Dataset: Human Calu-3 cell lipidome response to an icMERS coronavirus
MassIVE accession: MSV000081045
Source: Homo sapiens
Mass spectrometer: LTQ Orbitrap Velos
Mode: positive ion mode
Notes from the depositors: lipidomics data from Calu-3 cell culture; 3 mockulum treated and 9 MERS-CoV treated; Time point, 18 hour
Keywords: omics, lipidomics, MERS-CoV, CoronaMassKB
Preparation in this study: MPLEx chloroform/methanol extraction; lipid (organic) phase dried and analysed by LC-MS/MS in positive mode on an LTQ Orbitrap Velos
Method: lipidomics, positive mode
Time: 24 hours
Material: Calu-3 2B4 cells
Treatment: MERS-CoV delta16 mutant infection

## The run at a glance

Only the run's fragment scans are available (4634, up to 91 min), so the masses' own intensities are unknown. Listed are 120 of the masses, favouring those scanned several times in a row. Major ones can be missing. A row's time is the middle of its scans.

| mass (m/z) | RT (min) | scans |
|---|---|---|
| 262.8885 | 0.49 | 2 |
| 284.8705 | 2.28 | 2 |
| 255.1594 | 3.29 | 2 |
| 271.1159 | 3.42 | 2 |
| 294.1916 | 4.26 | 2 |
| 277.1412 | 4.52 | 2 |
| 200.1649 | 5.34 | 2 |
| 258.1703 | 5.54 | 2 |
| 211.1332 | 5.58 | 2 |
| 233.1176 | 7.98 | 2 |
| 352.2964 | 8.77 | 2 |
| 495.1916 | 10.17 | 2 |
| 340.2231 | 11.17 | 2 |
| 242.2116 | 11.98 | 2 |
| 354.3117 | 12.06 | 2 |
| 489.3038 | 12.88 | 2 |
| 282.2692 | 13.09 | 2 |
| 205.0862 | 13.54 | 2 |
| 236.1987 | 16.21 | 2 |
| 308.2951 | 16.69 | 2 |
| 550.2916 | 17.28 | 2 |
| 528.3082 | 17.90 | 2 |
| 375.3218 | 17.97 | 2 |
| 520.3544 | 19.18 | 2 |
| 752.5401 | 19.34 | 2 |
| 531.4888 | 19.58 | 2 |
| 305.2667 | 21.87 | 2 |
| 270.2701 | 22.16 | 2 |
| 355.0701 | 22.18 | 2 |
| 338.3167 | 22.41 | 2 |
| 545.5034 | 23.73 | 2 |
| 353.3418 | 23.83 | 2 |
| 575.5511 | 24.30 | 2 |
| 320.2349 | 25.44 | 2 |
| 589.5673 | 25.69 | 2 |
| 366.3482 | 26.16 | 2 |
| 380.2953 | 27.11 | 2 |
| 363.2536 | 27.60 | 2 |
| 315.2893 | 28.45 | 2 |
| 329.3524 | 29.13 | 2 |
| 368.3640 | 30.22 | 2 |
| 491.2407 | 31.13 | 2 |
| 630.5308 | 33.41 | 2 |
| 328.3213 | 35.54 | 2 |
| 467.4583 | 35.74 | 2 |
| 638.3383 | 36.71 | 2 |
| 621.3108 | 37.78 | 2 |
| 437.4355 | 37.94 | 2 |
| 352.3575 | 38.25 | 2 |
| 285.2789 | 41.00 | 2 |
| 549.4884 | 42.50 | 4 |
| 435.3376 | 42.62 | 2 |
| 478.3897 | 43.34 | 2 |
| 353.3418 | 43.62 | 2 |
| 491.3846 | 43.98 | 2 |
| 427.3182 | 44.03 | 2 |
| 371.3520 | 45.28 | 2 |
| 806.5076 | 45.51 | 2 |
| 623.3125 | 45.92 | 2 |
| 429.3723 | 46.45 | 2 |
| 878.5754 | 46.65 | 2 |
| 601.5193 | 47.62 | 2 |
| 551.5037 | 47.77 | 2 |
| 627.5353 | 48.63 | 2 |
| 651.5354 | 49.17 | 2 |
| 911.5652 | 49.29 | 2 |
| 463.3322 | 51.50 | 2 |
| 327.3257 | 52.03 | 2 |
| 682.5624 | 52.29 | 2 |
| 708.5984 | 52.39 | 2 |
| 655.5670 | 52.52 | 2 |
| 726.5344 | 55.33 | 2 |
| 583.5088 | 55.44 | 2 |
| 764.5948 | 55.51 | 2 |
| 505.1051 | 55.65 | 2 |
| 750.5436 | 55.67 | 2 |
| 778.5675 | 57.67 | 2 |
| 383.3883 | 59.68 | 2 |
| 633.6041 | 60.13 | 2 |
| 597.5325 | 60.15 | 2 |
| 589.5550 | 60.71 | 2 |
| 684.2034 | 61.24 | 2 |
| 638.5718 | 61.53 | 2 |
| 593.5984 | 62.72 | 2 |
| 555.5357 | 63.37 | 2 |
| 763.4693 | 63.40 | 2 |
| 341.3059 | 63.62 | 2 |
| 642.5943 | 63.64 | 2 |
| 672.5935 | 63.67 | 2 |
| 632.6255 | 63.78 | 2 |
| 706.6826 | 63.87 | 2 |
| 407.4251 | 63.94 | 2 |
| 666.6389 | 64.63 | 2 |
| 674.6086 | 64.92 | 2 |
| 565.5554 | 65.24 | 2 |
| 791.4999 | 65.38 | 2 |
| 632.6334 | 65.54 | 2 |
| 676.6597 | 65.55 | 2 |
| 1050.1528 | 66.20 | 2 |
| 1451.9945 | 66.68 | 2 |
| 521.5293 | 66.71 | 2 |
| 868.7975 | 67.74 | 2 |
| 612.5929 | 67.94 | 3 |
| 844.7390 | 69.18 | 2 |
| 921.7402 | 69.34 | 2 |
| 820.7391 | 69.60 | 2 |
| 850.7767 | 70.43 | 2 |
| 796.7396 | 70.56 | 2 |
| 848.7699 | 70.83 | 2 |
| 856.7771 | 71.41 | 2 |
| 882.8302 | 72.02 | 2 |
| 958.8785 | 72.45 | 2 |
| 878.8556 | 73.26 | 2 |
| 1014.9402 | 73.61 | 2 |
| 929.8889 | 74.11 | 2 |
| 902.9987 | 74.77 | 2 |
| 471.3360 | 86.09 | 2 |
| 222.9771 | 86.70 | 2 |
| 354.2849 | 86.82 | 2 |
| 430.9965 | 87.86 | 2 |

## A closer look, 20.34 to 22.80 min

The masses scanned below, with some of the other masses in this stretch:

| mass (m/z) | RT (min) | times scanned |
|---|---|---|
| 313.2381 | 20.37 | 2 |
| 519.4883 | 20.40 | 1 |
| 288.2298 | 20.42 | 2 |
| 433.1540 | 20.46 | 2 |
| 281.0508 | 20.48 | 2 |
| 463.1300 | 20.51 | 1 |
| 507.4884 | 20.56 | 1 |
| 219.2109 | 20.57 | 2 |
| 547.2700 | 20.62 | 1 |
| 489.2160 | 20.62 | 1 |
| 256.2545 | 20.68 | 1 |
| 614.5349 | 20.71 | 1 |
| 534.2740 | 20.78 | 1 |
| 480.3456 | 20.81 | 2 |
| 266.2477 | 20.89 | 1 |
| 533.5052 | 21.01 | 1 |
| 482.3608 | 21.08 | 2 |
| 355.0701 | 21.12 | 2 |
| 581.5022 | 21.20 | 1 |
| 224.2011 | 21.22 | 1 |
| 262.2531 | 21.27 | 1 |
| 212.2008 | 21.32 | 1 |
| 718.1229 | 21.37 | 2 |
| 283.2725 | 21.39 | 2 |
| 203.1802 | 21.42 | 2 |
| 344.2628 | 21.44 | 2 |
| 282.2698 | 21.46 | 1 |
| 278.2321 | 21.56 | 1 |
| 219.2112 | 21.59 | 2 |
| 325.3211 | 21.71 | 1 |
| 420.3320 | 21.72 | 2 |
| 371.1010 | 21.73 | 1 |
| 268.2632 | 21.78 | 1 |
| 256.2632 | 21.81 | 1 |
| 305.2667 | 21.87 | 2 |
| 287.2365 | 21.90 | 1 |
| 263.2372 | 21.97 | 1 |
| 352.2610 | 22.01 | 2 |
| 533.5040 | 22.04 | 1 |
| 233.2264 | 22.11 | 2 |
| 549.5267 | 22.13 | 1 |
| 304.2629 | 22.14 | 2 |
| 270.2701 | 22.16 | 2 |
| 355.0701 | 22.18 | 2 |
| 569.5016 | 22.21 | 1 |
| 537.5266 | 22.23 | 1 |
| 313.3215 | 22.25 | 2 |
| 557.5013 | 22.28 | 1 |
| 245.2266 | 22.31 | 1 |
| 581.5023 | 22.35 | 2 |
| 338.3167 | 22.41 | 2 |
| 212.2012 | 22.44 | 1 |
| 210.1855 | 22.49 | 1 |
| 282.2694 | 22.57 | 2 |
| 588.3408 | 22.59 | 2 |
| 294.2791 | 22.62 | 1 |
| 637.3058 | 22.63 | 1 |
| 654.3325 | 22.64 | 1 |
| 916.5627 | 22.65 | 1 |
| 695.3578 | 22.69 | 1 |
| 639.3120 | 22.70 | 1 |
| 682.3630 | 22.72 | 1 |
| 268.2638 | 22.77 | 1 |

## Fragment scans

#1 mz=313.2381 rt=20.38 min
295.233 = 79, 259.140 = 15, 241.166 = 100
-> Tentative composition C18H33O4+. A better scan would help confirm this. Some main peaks are unassigned, so the spectrum may be mixed.

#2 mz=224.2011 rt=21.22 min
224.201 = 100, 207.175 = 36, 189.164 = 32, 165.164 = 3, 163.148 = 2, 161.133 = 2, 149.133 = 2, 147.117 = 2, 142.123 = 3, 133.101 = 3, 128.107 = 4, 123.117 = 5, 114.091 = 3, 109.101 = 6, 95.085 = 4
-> Tentatively the lipid FA 14:2 amide (C14H25NO, [M+H]+).
Peak assignments:
  95.085 C7H11+
  109.101 C8H13+
  114.091 C6H12NO+
  123.117 C9H15+
  128.107 C7H14NO+ (loss of C7H12)
  142.123 C8H16NO+ (loss of C6H10)
  147.117 C11H15+
  149.133 C11H17+ (loss of C3H9NO)
  161.133 C12H17+
  163.148 C12H19+ (loss of C2H7NO)
  165.164 C12H21+ (loss of C2H5NO)
  189.164 C14H21+ (loss of H2O + NH3)
  207.175 C14H23O+ (loss of NH3)
  224.201 C14H26NO+ precursor

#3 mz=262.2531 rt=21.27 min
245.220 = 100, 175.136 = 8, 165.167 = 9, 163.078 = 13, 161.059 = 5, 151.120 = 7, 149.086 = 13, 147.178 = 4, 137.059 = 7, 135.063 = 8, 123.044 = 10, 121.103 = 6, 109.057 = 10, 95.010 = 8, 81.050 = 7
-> Tentative composition C18H32N+. A better scan would help confirm this. Some main peaks are unassigned, so the spectrum may be mixed.

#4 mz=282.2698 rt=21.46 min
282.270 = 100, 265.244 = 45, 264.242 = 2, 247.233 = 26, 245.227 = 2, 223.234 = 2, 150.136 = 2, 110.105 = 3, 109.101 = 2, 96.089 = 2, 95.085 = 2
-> Neutral losses: NH3 to 265.244, H2O + NH3 to 247.233.

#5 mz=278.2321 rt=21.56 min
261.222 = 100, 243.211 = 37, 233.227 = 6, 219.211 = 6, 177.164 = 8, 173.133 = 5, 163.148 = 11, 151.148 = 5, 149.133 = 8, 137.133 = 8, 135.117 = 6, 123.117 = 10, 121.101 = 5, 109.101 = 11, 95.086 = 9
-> Unassigned.

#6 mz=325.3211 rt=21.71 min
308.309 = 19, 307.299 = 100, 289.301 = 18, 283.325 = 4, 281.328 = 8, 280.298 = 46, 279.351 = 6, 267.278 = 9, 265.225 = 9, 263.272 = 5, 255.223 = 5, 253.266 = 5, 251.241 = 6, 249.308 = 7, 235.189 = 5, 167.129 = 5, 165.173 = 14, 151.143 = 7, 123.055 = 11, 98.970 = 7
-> Ion formula C20H41N2O+; adduct and structure open. A better scan would help confirm this. Some main peaks are unassigned, so the spectrum may be mixed.

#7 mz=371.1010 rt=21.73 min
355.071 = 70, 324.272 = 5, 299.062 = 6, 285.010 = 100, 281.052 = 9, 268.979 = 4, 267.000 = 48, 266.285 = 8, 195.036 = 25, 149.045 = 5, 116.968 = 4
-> Likely siloxane background ion.

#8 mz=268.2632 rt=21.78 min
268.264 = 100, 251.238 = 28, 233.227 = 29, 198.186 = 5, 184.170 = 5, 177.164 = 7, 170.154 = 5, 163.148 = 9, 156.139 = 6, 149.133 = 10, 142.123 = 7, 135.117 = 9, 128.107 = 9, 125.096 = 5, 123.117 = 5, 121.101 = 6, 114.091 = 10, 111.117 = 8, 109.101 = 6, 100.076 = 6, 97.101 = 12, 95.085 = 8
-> Tentatively the lipid FA 17:1 amide (C17H33NO, [M+H]+).
Peak assignments:
  95.085 C7H11+
  97.101 C7H13+
  100.076 C5H10NO+
  109.101 C8H13+
  111.117 C8H15+
  114.091 C6H12NO+
  121.101 C9H13+
  123.117 C9H15+
  125.096 C8H13O+
  128.107 C7H14NO+
  135.117 C10H15+
  142.123 C8H16NO+
  156.139 C9H18NO+
  170.154 C10H20NO+ (loss of C7H14)
  184.170 C11H22NO+ (loss of C6H12)
  198.186 C12H24NO+ (loss of C5H10)
  233.227 C17H29+ (loss of H2O + NH3)
  251.238 C17H31O+ (loss of NH3)
  268.264 C17H34NO+ precursor

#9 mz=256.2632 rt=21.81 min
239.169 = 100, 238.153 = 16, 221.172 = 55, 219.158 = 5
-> Tentative composition C16H34NO+. A better scan would help confirm this. Some main peaks are unassigned, so the spectrum may be mixed.

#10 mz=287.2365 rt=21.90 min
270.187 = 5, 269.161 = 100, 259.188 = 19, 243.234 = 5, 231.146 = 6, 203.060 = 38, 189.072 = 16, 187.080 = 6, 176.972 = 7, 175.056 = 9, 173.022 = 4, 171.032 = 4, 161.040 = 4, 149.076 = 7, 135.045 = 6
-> Tentative composition C20H31O+. A better scan would help confirm this. Some main peaks are unassigned, so the spectrum may be mixed.

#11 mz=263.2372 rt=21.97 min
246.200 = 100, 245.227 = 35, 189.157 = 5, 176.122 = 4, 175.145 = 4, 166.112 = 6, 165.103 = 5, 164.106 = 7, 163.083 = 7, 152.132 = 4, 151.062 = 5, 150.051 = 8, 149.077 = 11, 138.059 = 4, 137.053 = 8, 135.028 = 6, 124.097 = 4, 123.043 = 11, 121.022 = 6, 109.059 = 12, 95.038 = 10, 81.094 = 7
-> Ion formula C18H31O+; adduct and structure open. A better scan would help confirm this.

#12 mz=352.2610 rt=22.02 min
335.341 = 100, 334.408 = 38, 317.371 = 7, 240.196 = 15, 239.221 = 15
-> Ion formula C22H35NNaO+; adduct and structure open. Another ion of the same compound would help confirm this.

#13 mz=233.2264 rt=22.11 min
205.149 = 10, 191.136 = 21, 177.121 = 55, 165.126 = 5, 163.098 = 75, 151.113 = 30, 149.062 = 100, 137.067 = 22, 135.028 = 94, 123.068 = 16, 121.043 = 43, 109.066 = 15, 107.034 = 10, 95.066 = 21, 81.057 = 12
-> Ion formula C17H29+; adduct and structure open. A better scan would help confirm this. Some main peaks are unassigned, so the spectrum may be mixed.

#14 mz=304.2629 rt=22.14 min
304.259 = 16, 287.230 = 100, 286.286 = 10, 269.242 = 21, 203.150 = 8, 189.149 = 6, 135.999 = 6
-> Ion formula C20H34NO+; adduct and structure open. A better scan would help confirm this. Some main peaks are unassigned, so the spectrum may be mixed.

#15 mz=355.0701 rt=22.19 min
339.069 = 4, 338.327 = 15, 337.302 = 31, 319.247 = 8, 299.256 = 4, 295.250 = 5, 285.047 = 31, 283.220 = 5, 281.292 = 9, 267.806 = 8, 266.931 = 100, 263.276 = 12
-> Likely siloxane background ion. A better scan would help confirm this.

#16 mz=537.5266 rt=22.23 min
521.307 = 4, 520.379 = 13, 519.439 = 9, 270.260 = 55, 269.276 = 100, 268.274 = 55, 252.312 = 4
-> Tentative composition C34H67N2O2+. What was isolated is the M+2 isotope of that ion.

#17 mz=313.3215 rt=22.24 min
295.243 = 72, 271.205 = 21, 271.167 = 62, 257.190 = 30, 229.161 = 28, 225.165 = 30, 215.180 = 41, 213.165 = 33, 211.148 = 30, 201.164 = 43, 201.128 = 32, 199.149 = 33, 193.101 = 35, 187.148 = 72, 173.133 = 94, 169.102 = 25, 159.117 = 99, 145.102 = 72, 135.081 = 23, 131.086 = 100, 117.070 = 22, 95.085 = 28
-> Ion formula C19H41N2O+; adduct and structure open. A better scan would help confirm this.

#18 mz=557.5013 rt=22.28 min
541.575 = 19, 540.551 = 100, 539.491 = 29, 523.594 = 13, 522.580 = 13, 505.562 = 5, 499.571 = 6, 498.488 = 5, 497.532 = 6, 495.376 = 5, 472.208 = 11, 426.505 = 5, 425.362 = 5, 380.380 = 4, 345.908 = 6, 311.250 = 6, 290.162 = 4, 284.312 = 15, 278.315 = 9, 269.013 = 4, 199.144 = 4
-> Tentative composition C34H66N2NaO2+. Another ion of the same compound would help confirm this. Some main peaks are unassigned, so the spectrum may be mixed.

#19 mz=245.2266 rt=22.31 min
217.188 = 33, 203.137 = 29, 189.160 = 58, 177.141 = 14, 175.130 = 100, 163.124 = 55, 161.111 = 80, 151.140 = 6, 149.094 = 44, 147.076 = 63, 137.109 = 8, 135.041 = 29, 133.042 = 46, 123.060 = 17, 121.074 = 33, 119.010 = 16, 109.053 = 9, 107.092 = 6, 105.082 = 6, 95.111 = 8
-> Ion formula C18H29+; adduct and structure open. Another ion of the same compound would help confirm this. Some main peaks are unassigned, so the spectrum may be mixed.

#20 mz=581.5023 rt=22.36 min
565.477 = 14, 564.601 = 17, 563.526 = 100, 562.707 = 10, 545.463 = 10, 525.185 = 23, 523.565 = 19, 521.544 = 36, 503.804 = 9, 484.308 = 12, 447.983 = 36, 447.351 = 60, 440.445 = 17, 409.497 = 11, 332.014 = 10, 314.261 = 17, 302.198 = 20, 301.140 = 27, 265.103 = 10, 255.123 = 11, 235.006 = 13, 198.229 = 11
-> Tentative composition C36H66N2NaO2+. Another ion of the same compound would help confirm this.

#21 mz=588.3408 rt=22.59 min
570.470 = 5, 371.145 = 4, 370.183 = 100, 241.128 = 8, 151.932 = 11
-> Tentative composition C33H47N3NaO5+. A better scan would help confirm this.

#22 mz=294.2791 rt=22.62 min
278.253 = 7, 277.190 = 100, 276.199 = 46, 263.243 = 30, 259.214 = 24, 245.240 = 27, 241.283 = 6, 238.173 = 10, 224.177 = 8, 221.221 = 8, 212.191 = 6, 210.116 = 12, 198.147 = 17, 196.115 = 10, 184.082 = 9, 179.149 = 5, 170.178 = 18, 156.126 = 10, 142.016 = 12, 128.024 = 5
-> Ion formula C19H36NO+; adduct and structure open. A better scan would help confirm this. Some main peaks are unassigned, so the spectrum may be mixed.

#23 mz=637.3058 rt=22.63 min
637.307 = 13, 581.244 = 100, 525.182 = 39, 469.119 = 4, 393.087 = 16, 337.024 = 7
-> Tentative composition C33H51O8P2+. Another ion of the same compound would help confirm this.
Peak assignments:
  337.024 C11H15O8P2+
  393.087 C15H23O8P2+
  469.119 C21H27O8P2+
  525.182 C25H35O8P2+
  581.244 C29H43O8P2+ (loss of C4H8)
  637.307 C33H51O8P2+ precursor

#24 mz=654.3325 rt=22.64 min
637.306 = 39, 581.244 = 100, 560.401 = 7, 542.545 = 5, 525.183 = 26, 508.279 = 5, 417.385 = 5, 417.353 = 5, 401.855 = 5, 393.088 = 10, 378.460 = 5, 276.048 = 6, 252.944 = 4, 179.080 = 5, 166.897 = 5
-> Tentative composition C33H54NO8P2+.
Structure candidates for C33H50O8P2 [M+NH4]+, most likely first:
  0.33 CC(C)(C)c1ccc(OP2(=O)OCC3(CO2)COP(=O)(Oc2ccc(C(C)(C)C)cc2C(C)(C)C)OC3)c(C(C)(C)C)c1
  0.67 something else
Peak assignments:
  393.088 C15H23O8P2+
  417.353 C31H45+
  525.183 C25H35O8P2+
  581.244 C29H43O8P2+ (loss of C4H11N)
  637.306 C33H51O8P2+ (loss of NH3)

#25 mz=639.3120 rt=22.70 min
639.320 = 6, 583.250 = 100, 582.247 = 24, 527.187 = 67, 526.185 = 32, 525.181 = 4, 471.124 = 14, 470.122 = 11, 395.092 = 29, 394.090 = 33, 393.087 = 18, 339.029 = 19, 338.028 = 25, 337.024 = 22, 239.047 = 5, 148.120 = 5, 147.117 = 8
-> Neutral losses: C4H8 to 583.250. Low-mass fragments fit 147.117 C11H15+.

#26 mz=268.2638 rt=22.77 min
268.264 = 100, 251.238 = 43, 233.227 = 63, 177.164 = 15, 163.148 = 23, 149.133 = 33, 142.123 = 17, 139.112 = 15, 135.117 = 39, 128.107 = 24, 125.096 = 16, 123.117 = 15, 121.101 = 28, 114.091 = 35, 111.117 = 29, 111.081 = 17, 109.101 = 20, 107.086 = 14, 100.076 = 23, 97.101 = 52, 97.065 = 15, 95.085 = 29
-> Likely the lipid FA 17:1 amide (C17H33NO, [M+H]+).
Peak assignments:
  95.085 C7H11+
  97.065 C6H9O+
  97.101 C7H13+
  100.076 C5H10NO+
  107.086 C8H11+
  109.101 C8H13+
  111.081 C7H11O+
  111.117 C8H15+
  114.091 C6H12NO+
  121.101 C9H13+
  123.117 C9H15+
  125.096 C8H13O+
  128.107 C7H14NO+
  135.117 C10H15+
  139.112 C9H15O+
  142.123 C8H16NO+
  233.227 C17H29+ (loss of H2O + NH3)
  251.238 C17H31O+ (loss of NH3)
  268.264 C17H34NO+ precursor

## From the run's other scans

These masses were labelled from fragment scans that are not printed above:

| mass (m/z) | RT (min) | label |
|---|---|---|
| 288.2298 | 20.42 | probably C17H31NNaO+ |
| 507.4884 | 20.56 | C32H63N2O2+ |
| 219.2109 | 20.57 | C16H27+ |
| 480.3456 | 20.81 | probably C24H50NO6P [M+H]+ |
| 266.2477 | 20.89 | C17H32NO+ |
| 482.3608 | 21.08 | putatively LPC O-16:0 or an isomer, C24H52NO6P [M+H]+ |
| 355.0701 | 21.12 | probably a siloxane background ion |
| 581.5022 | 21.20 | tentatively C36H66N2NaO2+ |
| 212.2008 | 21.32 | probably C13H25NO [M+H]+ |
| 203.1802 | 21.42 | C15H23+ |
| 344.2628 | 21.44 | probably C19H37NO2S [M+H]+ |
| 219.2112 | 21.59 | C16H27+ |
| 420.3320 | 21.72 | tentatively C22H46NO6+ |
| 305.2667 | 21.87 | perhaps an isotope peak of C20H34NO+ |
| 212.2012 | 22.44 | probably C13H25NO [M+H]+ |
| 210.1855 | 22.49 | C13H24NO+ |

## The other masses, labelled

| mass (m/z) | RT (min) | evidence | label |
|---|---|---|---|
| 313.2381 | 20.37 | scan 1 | tentatively C18H33O4+ (the spectrum may be mixed) |
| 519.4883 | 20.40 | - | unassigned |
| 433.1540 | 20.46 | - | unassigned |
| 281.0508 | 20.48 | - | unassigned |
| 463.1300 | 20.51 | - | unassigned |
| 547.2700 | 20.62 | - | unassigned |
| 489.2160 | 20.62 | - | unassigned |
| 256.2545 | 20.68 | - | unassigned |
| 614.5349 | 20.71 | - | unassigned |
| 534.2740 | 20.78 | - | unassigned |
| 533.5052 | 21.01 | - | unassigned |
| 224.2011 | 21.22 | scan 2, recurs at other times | tentatively FA 14:2 amide, C14H25NO [M+H]+ (perhaps background, or a peak's tail) |
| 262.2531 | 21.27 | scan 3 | tentatively C18H32N+ (the spectrum may be mixed) |
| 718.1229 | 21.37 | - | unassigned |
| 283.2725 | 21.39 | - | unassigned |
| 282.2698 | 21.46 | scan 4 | unassigned |
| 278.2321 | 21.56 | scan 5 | unassigned |
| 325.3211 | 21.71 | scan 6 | probably C20H41N2O+ (the spectrum may be mixed) |
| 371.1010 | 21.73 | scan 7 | probably a siloxane background ion |
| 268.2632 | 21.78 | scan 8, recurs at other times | tentatively FA 17:1 amide, C17H33NO [M+H]+, usually a lab contaminant (perhaps background, or a peak's tail) |
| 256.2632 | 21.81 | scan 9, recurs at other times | tentatively C16H34NO+ (the spectrum may be mixed) (perhaps background, or a peak's tail) |
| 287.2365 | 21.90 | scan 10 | tentatively C20H31O+ (the spectrum may be mixed) |
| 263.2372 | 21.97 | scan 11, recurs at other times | probably C18H31O+ (perhaps background, or a peak's tail) |
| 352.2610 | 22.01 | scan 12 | probably C22H35NNaO+ |
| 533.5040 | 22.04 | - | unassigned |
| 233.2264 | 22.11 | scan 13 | probably C17H29+ (the spectrum may be mixed) |
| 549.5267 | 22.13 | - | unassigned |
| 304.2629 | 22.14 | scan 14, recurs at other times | probably C20H34NO+ (the spectrum may be mixed) (perhaps background, or a peak's tail) |
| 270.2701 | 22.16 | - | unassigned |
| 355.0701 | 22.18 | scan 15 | probably a siloxane background ion |
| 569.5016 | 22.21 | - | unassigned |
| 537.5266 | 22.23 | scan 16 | perhaps an isotope peak of C34H67N2O2+ |
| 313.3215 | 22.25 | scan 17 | probably C19H41N2O+ |
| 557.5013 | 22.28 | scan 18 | tentatively C34H66N2NaO2+ (the spectrum may be mixed) |
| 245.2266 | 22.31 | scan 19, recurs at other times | probably C18H29+ (the spectrum may be mixed) (perhaps background, or a peak's tail) |
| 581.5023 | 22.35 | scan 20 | tentatively C36H66N2NaO2+ |
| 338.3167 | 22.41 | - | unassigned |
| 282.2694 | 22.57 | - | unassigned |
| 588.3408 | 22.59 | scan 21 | tentatively C33H47N3NaO5+ |
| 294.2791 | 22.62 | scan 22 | probably C19H36NO+ (the spectrum may be mixed) |
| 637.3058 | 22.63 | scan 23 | tentatively C33H51O8P2+ |
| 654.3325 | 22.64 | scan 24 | tentatively C33H54NO8P2+ |
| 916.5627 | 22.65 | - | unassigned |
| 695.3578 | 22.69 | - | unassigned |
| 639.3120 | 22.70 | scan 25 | unassigned |
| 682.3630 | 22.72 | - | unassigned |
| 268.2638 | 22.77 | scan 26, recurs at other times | likely FA 17:1 amide, C17H33NO [M+H]+, usually a lab contaminant (perhaps background, or a peak's tail) |